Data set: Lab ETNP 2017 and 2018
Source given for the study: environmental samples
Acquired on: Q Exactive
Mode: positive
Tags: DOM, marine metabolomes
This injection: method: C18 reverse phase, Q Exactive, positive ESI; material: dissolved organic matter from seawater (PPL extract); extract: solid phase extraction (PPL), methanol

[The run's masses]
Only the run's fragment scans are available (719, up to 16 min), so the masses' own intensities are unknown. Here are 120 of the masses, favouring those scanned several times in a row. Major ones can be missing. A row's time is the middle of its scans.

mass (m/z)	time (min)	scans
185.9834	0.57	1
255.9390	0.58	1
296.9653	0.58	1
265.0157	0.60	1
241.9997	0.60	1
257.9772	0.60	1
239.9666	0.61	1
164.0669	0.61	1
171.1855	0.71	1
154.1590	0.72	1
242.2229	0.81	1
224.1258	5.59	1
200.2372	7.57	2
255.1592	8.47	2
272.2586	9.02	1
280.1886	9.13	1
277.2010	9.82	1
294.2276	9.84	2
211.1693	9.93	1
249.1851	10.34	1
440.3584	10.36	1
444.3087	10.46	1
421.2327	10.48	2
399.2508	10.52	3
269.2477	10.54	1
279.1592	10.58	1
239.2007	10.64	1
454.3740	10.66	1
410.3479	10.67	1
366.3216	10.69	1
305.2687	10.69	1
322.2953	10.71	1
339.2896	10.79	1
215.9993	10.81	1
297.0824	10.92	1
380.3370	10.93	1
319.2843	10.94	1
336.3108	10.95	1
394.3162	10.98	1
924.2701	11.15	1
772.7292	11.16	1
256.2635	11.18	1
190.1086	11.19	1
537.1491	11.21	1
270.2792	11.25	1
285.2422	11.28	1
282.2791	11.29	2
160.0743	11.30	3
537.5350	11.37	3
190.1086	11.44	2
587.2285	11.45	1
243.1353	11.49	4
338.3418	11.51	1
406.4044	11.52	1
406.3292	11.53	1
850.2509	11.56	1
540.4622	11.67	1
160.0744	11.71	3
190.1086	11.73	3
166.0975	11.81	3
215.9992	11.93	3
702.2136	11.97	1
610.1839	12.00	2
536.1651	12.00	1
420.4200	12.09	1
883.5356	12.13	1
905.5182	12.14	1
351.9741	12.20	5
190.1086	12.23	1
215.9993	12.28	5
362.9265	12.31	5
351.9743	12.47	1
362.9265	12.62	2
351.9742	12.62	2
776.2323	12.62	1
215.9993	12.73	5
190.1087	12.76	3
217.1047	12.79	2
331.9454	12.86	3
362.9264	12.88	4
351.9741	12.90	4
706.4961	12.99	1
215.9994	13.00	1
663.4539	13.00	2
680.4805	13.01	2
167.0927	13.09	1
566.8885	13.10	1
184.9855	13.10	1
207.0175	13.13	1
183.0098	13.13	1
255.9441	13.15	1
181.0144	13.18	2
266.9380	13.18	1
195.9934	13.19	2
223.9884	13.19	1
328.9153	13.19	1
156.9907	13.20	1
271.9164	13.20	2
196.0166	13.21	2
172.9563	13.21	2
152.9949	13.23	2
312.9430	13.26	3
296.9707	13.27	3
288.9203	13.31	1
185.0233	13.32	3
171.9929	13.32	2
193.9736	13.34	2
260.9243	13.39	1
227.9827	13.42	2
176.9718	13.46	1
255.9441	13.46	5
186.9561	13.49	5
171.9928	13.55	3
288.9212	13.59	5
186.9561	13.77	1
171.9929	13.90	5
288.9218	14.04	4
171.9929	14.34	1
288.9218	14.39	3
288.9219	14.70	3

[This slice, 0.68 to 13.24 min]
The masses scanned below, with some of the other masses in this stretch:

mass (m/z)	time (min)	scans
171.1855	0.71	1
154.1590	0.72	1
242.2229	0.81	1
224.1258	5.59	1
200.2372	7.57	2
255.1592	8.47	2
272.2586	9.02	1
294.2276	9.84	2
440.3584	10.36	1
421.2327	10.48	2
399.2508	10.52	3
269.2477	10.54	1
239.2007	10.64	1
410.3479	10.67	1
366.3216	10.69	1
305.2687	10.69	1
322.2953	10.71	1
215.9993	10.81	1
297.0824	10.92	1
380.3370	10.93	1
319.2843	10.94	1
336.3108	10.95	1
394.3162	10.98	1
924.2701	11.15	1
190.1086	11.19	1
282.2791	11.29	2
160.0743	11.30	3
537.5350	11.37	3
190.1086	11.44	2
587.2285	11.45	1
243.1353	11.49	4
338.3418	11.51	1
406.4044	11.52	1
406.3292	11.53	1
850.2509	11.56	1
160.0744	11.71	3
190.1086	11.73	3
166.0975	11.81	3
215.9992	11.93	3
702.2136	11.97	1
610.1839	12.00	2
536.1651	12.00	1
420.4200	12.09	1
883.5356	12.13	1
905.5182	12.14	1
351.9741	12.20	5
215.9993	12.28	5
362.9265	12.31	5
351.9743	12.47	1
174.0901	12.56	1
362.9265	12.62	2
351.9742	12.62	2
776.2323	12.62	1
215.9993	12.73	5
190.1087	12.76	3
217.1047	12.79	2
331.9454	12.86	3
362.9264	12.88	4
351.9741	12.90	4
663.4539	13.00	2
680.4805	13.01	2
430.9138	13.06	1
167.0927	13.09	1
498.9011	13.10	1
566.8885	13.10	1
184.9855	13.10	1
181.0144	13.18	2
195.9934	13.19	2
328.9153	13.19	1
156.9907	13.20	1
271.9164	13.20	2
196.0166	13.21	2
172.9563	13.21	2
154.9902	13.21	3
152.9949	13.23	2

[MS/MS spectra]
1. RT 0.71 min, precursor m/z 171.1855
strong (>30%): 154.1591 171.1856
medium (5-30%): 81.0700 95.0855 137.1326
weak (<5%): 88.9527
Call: Ion C10H23N2+, likely [M+H]+ of C10H22N2; structure open. Likely class: Organonitrogen compounds.
Peak assignments:
- 81.0700: C6H9+
- 154.1591: C10H20N+ loss of NH3
- 171.1856: C10H23N2+ (precursor)
Possible structures for C10H22N2 [M+H]+ (probability):
- Isophorondiamine, CC1(C)CC(N)CC(C)(CN)C1 (0.41)
- other (0.59)

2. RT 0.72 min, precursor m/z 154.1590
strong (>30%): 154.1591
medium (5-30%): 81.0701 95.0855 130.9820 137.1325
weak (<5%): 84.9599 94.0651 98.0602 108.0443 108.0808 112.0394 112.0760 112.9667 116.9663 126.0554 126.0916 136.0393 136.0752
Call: Comes out with scan 1, and together they fit one molecule, C10H22N2, as [M+H]+ there and [M+H-NH3]+ here. So this ion is probably C10H20N+.
Peak assignments:
- 81.0701: C6H9+ loss of C4H11N
- 95.0855: C7H11+ loss of C3H9N
- 137.1325: C10H17+ loss of NH3
- 154.1591: C10H20N+ (precursor)

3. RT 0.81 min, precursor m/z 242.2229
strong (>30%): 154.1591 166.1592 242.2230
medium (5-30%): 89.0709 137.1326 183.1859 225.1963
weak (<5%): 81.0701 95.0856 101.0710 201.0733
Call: Ion C13H28N3O+, likely [M+H]+ of C13H27N3O; structure open.
Peak assignments:
- 81.0701: C6H9+ loss of C7H19N3O
- 89.0709: C3H9N2O+ loss of C10H19N
- 95.0856: C7H11+ loss of C6H17N3O
- 137.1326: C10H17+ loss of C3H11N3O
- 154.1591: C10H20N+ loss of C3H8N2O
- 166.1592: C11H20N+ loss of C2H8N2O
- 183.1859: C11H23N2+ loss of C2H5NO
- 225.1963: C13H25N2O+ loss of NH3
- 242.2230: C13H28N3O+ (precursor)

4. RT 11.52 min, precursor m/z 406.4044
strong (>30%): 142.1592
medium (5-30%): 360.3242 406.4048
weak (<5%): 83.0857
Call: The ion is C27H52NO+.
Peak assignments:
- 142.1592: C9H20N+
- 406.4048: C27H52NO+ (precursor)

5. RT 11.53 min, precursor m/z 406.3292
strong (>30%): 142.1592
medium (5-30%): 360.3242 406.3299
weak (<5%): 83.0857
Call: Ion formula probably C23H45NNaO3+. This scan alone may not settle the call.
Peak assignments:
- 142.1592: C9H20N+
- 360.3242: C22H43NNaO+ loss of CH2O2
- 406.3299: C23H45NNaO3+ (precursor)

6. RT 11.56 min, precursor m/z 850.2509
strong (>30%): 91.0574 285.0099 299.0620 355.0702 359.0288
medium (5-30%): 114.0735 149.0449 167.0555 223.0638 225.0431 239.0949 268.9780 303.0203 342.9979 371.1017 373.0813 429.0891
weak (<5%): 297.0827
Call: Reads as siloxane background ion.

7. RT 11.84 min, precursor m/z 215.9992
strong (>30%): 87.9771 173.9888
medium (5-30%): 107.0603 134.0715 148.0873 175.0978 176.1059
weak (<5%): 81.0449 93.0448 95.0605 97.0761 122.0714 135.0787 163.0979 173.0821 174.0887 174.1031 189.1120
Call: Neutral losses: C2H2O to 173.9888. No confident formula. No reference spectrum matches.

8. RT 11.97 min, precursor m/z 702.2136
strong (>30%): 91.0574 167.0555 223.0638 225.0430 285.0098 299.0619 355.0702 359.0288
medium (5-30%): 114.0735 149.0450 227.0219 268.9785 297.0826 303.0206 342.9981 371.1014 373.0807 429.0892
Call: Reads as siloxane background ion.

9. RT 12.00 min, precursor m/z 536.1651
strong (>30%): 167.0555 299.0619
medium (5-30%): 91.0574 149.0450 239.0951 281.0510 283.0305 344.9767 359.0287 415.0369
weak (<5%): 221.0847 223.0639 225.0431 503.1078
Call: Reads as siloxane background ion.

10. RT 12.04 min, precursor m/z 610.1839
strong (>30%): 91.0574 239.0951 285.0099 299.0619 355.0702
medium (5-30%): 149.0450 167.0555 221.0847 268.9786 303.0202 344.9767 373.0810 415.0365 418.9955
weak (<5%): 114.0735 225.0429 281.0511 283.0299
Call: Reads as siloxane background ion.

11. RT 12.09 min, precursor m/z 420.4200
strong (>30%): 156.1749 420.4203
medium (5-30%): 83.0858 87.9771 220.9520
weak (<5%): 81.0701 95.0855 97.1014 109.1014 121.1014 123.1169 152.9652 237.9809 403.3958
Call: Ion C28H54NO+, likely [M+H]+ of C28H53NO; structure open.
Peak assignments:
- 83.0858: C6H11+
- 97.1014: C7H13+
- 156.1749: C10H22N+
- 420.4203: C28H54NO+ (precursor)

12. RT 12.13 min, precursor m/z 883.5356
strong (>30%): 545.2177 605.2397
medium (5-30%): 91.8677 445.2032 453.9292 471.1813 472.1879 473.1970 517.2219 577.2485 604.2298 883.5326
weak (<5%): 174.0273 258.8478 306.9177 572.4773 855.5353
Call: Ion C55H71N4O6+, likely [M+H]+ of C55H70N4O6; structure open. Likely class: Tetrapyrroles and derivatives.
Peak assignments:
- 445.2032: C29H25N4O+
- 472.1879: C27H26N3O5+
- 545.2177: C33H29N4O4+
- 605.2397: C35H33N4O6+
- 883.5326: C55H71N4O6+ (precursor)

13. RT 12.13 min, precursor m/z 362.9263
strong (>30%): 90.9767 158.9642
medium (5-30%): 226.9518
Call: Reads as salt cluster ion.

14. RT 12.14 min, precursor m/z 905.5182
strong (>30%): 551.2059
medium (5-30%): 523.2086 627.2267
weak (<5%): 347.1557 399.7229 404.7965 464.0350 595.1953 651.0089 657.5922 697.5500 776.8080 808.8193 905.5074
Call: Comes out with scan 12, and together they fit one molecule, C55H70N4O6, as [M+H]+ there and [M+Na]+ here. So this ion is probably C55H70N4NaO6+.
Peak assignments:
- 523.2086: C31H32NaO6+
- 551.2059: C33H28N4NaO3+

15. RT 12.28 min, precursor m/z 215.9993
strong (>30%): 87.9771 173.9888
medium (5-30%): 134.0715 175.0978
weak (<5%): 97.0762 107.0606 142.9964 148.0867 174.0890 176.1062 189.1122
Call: Neutral losses: C2H2O to 173.9888. No confident formula. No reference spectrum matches.

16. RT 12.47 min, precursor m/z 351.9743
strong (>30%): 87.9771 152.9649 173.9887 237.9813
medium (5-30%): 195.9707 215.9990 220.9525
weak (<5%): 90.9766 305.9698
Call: Reads as inorganic or metal-containing ion.

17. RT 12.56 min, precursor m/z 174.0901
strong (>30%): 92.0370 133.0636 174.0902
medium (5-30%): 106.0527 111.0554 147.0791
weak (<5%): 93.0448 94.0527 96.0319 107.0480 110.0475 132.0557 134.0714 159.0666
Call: Neutral losses: HCN to 147.0791. No confident formula. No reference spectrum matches.

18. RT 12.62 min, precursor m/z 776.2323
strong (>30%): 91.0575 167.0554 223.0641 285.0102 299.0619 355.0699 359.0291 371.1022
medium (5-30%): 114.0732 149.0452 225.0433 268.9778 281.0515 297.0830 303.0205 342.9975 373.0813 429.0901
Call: Reads as siloxane background ion.

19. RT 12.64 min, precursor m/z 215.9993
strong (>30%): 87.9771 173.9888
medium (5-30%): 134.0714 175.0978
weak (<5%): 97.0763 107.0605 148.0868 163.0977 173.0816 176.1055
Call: Neutral losses: C2H2O to 173.9888. No confident formula. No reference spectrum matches.

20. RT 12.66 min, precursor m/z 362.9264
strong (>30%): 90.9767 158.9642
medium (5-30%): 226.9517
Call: Reads as salt cluster ion.

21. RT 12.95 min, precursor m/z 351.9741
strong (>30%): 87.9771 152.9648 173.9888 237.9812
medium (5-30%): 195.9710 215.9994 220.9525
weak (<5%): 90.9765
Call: Reads as inorganic or metal-containing ion.

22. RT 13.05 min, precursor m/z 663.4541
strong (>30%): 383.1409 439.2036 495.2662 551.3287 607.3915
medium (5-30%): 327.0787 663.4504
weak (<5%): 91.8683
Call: C42H63O4P, seen as [M+H]+. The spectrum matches Tris(2,4-di-tert-butylphenyl)phosphate, C(C)(C)(C)c1cc(C(C)(C)C)ccc1OP(=O)(Oc1ccc(C(C)(C)C)cc1C(C)(C)C)Oc1ccc(C(C)(C)C)cc1C(C)(C)C (MSI level 2).
Peak assignments:
- 383.1409: C22H24O4P+
- 439.2036: C26H32O4P+
- 495.2662: C30H40O4P+ loss of C12H24
- 551.3287: C34H48O4P+ loss of C8H16
- 607.3915: C38H56O4P+ loss of C4H8
- 663.4504: C42H64O4P+ (precursor)

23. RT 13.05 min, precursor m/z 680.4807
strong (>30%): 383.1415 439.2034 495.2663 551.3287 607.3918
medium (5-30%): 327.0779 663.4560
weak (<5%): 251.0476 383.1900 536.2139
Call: Elutes with scan 22, and together they fit one molecule, C42H63O4P, as [M+H]+ there and [M+NH4]+ here. [M+NH4]+ of C42H63O4P, probably Tris(2,4-di-tert-butylphenyl)phosphate, CC(C)(C)c1ccc(OP(=O)(Oc2ccc(C(C)(C)C)cc2C(C)(C)C)Oc2ccc(C(C)(C)C)cc2C(C)(C)C)c(C(C)(C)C)c1. Likely class: Organic phosphoric acids and derivatives.
Peak assignments:
- 327.0779: C18H16O4P+
- 383.1415: C22H24O4P+
- 439.2034: C26H32O4P+
- 495.2663: C30H40O4P+ loss of C12H27N
- 551.3287: C34H48O4P+ loss of C8H19N
- 607.3918: C38H56O4P+ loss of C4H11N
- 663.4560: C42H64O4P+ loss of NH3
Possible structures for C42H63O4P [M+NH4]+ (probability):
- Tris(2,4-di-tert-butylphenyl)phosphate, CC(C)(C)c1ccc(OP(=O)(Oc2ccc(C(C)(C)C)cc2C(C)(C)C)Oc2ccc(C(C)(C)C)cc2C(C)(C)C)c(C(C)(C)C)c1 (0.84)
- other (0.16)

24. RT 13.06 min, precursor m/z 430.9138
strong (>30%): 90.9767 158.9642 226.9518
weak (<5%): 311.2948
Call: Reads as salt cluster ion.

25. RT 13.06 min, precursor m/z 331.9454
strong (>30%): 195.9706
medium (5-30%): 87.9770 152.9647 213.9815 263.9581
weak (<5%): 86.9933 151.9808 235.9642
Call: Reads as inorganic or metal-containing ion.

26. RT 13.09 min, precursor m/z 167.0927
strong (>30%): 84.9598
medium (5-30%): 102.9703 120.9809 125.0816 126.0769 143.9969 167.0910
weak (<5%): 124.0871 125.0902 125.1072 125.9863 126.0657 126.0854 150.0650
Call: The ion is C7H11N4O+. This scan alone may not settle the call. Much of the strong signal is not assigned to this ion.

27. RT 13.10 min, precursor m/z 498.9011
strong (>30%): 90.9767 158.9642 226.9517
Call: Reads as salt cluster ion.

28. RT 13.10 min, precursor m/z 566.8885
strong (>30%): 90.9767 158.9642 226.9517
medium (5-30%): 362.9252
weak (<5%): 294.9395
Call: Reads as salt cluster ion.

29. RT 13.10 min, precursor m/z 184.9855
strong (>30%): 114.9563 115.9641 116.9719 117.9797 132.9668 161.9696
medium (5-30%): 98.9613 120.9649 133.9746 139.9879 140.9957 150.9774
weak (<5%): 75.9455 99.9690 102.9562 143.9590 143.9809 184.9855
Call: Reads as inorganic or metal-containing ion.

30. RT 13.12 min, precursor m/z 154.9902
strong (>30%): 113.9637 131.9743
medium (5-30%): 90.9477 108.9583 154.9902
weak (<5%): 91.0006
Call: Reads as inorganic or metal-containing ion.

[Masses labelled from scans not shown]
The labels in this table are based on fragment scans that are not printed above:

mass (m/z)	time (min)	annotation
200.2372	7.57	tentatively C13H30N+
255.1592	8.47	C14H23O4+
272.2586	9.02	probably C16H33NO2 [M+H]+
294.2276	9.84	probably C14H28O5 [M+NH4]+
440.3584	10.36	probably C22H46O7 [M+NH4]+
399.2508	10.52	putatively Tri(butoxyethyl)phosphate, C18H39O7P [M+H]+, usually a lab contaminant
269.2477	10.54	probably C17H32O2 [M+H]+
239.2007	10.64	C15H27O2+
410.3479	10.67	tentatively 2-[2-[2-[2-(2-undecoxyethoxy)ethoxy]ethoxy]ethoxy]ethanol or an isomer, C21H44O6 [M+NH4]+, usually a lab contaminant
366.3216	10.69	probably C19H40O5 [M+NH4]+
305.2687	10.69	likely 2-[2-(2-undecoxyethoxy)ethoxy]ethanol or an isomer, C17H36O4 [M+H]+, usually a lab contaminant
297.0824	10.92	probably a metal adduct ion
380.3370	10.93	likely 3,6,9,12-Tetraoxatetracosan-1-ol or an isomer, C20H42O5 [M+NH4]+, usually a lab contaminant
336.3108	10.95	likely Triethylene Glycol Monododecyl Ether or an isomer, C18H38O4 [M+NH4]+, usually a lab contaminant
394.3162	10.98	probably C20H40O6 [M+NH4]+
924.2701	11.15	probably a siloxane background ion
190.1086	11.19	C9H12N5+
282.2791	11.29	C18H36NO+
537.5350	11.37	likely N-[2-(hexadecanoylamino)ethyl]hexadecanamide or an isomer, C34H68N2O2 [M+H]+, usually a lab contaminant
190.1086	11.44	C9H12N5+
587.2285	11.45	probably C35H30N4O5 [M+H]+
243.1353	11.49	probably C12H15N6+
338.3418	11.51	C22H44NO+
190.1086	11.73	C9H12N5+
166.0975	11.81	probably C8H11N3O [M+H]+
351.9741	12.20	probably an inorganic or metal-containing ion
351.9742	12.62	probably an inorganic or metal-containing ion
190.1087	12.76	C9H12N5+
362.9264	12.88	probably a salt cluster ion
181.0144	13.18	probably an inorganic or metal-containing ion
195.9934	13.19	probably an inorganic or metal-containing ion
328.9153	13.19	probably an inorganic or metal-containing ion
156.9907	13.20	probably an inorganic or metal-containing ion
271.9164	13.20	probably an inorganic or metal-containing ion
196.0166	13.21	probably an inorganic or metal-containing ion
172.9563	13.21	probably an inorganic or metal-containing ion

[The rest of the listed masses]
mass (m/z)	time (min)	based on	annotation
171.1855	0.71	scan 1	probably C10H22N2 [M+H]+
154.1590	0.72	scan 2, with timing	probably [M+H-NH3]+ of the molecule that gives 171.1855 (C10H22N2)
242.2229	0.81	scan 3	probably C13H27N3O [M+H]+
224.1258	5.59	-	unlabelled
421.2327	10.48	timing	probably [M+Na]+ of the molecule that gives 399.2508 (putatively Tri(butoxyethyl)phosphate), usually a lab contaminant
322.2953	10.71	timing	probably [M+NH4]+ of the molecule that gives 305.2687 (likely 2-[2-(2-undecoxyethoxy)ethoxy]ethanol or an isomer), usually a lab contaminant
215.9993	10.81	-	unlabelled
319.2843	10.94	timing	probably [M+H]+ of the molecule that gives 336.3108 (likely Triethylene Glycol Monododecyl Ether or an isomer), usually a lab contaminant
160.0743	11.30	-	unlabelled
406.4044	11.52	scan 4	C27H52NO+
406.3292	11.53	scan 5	tentatively C23H45NNaO3+
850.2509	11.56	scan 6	probably a siloxane background ion
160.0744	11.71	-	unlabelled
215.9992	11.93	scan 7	unlabelled
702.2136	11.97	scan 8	probably a siloxane background ion
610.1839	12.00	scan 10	probably a siloxane background ion
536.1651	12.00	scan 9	probably a siloxane background ion
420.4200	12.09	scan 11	probably C28H53NO [M+H]+
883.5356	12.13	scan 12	probably C55H70N4O6 [M+H]+
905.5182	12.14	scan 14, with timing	probably [M+Na]+ of the molecule that gives 883.5356 (C55H70N4O6)
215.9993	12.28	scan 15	unlabelled
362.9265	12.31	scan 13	probably a salt cluster ion
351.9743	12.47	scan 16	probably an inorganic or metal-containing ion
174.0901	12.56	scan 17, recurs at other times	unlabelled (perhaps background, or a peak's tail)
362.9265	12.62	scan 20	probably a salt cluster ion
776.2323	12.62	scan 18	probably a siloxane background ion
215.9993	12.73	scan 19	unlabelled
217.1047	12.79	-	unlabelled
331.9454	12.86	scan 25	probably an inorganic or metal-containing ion
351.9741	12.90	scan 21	probably an inorganic or metal-containing ion
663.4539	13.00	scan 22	putatively Tris(2,4-di-tert-butylphenyl)phosphate, C42H63O4P [M+H]+, usually a lab contaminant
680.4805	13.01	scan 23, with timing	probably [M+NH4]+ of the molecule that gives 663.4539 (putatively Tris(2,4-di-tert-butylphenyl)phosphate), usually a lab contaminant
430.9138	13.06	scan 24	probably a salt cluster ion
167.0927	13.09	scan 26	probably C7H11N4O+ (the spectrum may be mixed)
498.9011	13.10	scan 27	probably a salt cluster ion
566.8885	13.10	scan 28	probably a salt cluster ion
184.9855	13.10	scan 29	probably an inorganic or metal-containing ion
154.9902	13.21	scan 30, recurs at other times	probably an inorganic or metal-containing ion (perhaps background, or a peak's tail)
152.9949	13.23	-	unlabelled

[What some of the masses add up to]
- At 0.71 min, 2 masses probably come from one molecule, C10H22N2: 171.1855 [M+H]+ and 154.1590 [M+H-NH3]+.
- At 10.52 min, 2 masses probably come from one molecule, putatively Tri(butoxyethyl)phosphate (C18H39O7P), usually a lab contaminant: 399.2508 [M+H]+ and 421.2327 [M+Na]+.
- At 10.69 min, 2 masses probably come from one molecule, likely 2-[2-(2-undecoxyethoxy)ethoxy]ethanol or an isomer (C17H36O4), usually a lab contaminant: 305.2687 [M+H]+ and 322.2953 [M+NH4]+.
- At 10.95 min, 2 masses probably come from one molecule, likely Triethylene Glycol Monododecyl Ether or an isomer (C18H38O4), usually a lab contaminant: 336.3108 [M+NH4]+ and 319.2843 [M+H]+.
- At 12.13 min, 2 masses probably come from one molecule, C55H70N4O6: 883.5356 [M+H]+ and 905.5182 [M+Na]+.
- At 13.00 min, 2 masses probably come from one molecule, putatively Tris(2,4-di-tert-butylphenyl)phosphate (C42H63O4P), usually a lab contaminant: 663.4539 [M+H]+ and 680.4805 [M+NH4]+.